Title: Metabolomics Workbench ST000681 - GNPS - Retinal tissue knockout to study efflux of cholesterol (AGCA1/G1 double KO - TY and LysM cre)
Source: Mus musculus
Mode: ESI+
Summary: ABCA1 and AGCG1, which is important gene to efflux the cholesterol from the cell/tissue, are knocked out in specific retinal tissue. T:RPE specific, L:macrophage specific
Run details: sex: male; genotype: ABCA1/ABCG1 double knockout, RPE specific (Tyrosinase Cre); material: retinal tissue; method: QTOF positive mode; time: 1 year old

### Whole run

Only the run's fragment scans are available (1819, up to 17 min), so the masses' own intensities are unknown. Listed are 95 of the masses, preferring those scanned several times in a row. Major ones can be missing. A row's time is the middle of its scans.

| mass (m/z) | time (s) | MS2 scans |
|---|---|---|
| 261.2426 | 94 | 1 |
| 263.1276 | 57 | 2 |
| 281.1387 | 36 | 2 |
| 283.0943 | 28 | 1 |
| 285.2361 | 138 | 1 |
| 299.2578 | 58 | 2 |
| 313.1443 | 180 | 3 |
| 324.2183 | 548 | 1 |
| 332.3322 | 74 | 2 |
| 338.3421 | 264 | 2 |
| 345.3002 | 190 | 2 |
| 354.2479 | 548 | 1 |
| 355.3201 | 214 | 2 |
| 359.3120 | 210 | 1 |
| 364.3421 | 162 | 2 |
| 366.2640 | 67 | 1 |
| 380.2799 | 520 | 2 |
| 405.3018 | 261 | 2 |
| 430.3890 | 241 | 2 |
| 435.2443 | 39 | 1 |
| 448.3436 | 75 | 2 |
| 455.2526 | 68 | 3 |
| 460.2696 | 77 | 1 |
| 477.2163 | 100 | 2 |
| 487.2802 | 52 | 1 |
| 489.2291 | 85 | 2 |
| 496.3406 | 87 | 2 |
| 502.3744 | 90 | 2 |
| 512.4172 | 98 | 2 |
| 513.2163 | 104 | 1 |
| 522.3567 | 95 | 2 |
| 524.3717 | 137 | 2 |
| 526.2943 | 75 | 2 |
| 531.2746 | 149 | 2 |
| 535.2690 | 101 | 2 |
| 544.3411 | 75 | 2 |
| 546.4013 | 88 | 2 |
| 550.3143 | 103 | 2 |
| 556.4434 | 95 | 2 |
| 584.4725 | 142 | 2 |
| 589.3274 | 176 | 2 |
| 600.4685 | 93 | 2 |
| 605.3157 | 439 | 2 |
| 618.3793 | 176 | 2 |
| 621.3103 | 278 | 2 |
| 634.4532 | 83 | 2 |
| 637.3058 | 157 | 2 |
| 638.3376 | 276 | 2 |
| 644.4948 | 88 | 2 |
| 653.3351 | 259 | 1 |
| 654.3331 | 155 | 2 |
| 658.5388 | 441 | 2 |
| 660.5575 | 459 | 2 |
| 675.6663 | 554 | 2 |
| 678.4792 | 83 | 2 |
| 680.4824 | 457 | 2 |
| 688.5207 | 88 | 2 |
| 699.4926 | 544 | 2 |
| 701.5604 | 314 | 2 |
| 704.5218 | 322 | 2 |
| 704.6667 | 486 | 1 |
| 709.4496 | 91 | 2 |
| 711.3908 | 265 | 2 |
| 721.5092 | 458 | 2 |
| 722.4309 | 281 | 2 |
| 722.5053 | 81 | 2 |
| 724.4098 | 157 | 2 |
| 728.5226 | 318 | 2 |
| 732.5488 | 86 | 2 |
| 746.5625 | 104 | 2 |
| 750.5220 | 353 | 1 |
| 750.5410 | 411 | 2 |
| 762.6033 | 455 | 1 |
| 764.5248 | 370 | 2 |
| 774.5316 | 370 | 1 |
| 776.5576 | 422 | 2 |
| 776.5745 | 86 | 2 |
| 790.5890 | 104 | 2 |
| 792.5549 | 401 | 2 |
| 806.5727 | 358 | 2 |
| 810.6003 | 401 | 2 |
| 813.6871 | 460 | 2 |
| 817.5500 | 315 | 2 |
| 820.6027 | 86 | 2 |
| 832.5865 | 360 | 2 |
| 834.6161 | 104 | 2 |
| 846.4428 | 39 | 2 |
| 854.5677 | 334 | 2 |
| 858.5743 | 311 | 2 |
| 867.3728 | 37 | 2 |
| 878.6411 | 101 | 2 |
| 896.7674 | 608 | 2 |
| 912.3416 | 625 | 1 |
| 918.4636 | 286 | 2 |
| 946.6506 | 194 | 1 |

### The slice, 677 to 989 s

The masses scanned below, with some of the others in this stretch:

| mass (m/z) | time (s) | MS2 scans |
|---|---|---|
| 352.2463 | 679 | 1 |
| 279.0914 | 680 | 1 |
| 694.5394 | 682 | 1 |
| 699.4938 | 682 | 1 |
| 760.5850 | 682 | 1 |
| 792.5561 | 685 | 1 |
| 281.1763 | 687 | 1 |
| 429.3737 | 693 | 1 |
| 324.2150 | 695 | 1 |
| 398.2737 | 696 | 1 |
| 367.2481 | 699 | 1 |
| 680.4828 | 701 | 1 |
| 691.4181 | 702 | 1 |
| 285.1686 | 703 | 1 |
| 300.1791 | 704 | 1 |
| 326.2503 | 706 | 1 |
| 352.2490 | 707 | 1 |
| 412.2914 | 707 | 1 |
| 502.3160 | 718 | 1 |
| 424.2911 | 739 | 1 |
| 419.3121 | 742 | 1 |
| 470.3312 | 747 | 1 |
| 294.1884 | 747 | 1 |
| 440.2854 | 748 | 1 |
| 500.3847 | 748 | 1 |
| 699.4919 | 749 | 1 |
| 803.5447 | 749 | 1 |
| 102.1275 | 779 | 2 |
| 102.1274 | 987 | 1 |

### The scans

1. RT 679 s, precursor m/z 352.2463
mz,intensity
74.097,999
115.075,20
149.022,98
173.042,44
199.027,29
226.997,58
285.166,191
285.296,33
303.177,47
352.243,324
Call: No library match. Ranked ion formulas (unconfirmed): C20H34NO4+, score 0.21. By mass alone: 74.097 C4H12N+.

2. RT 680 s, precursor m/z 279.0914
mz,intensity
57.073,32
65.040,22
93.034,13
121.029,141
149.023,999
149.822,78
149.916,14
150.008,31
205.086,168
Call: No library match. Ranked ion formulas (unconfirmed): C14H16ClN2O2+, score 0.11.

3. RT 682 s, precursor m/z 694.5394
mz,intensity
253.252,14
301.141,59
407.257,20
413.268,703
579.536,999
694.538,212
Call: Composition C37H77NO8P+; not identified further.

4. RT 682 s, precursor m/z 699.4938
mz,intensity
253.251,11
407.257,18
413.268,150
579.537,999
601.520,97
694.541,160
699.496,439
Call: Composition C37H73NaO8P+; not identified further. Another ion of the same compound would help confirm this.

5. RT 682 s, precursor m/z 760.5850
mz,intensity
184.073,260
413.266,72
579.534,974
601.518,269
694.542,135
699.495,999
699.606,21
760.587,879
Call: Tentative composition C42H83NO8P+.
Peak formulas, by exact mass: 184.073: C5H15NO4P+ | 579.534: C37H71O4+ | 601.518: C39H69O4+ | 694.542: C37H77NO8P+ (C5H6 lost) | 760.587: precursor

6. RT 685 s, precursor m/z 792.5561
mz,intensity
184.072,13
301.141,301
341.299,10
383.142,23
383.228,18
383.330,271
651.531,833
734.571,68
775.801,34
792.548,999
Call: Level 3: PE 40:6 | C45H78NO8P | [M+H]+. Sum composition; the individual chains are not resolved.
Peak formulas, by exact mass: 383.330: C27H43O+ | 792.548: precursor

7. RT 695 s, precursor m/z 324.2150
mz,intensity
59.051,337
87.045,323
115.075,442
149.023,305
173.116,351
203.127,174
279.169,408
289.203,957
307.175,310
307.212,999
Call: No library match. Ranked ion formulas (unconfirmed): C18H30NO4+, score 0.16. By mass alone: 87.045 C4H7O2+.

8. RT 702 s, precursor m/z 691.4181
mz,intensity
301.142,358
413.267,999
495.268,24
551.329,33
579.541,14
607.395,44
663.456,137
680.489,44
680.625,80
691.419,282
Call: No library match. Ranked ion formulas (unconfirmed): C40H60NaO8+, score 0.09.

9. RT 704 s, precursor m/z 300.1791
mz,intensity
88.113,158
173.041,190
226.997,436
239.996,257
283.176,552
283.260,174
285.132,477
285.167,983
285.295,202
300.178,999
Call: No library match. No formula scored well. By mass alone: 88.113 C5H14N+.

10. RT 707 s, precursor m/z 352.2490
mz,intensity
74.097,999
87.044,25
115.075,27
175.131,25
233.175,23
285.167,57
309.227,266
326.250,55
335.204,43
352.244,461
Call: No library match. Ranked ion formulas (unconfirmed): C20H34NO4+, score 0.63. By mass alone: 74.097 C4H12N+.

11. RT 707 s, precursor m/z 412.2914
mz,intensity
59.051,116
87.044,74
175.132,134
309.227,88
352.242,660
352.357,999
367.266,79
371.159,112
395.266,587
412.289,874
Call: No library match. No formula scored well. Mass differences fit NH3 to 395.266. By mass alone: 87.044 C4H7O2+.

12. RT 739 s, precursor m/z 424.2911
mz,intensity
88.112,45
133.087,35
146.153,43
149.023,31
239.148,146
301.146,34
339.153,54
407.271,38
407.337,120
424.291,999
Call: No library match. No formula scored well. By mass alone: 146.153 C8H20NO+, 88.112 C5H14N+.

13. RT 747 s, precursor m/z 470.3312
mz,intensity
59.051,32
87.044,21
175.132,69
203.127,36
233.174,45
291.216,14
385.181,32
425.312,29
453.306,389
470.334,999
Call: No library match. No formula scored well. Mass differences fit NH3 to 453.306. By mass alone: 87.044 C4H7O2+.

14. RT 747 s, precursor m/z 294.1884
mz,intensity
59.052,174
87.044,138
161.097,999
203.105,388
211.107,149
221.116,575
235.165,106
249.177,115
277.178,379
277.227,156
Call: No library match. No formula scored well. By mass alone: 87.044 C4H7O2+.

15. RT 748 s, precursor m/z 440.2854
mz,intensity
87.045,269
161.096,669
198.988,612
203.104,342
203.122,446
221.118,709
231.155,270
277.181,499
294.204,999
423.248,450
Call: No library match. No formula scored well. By mass alone: 87.045 C4H7O2+.

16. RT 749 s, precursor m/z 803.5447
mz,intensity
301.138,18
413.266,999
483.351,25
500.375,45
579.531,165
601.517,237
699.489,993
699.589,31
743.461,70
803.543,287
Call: Tentative composition C48H76NaO8+.

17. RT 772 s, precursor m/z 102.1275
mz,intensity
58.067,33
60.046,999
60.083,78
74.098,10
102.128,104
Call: Tentative composition C6H16N+. Some main peaks are unassigned, so the spectrum may be mixed.

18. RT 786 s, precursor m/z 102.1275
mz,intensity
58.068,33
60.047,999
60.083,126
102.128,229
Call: Tentative composition C6H16N+. Some main peaks are unassigned, so the spectrum may be mixed.

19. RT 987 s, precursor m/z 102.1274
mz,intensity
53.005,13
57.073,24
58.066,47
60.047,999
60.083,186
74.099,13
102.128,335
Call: Tentative composition C6H16N+. Some main peaks are unassigned, so the spectrum may be mixed.

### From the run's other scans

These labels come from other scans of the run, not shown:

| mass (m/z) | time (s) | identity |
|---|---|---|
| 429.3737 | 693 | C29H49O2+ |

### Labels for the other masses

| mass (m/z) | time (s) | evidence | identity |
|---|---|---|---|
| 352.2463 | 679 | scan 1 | unknown |
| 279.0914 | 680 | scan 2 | unknown |
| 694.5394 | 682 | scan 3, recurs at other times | probably C37H77NO8P+ (perhaps background, or a peak's tail) |
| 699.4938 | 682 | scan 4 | probably C37H73NaO8P+ |
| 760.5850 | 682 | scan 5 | tentatively C42H83NO8P+ |
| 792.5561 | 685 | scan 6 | PE 40:6, C45H78NO8P [M+H]+ |
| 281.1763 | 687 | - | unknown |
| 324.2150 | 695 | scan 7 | unknown |
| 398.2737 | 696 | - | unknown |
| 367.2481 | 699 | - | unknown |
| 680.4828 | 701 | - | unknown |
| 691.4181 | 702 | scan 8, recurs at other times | unknown (perhaps background, or a peak's tail) |
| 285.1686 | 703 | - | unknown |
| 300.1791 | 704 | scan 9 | unknown |
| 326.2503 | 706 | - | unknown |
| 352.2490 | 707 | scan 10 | unknown |
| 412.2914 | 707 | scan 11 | unknown |
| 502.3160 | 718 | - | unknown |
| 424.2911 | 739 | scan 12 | unknown |
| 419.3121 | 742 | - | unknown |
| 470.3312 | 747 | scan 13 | unknown |
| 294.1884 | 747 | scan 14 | unknown |
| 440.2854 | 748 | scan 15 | unknown |
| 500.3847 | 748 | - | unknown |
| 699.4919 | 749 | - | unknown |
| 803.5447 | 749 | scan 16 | tentatively C48H76NaO8+ |
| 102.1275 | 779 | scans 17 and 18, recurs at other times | tentatively C6H16N+ (the spectrum may be mixed) (perhaps background, or a peak's tail) |
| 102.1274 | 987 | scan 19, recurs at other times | tentatively C6H16N+ (the spectrum may be mixed) (perhaps background, or a peak's tail) |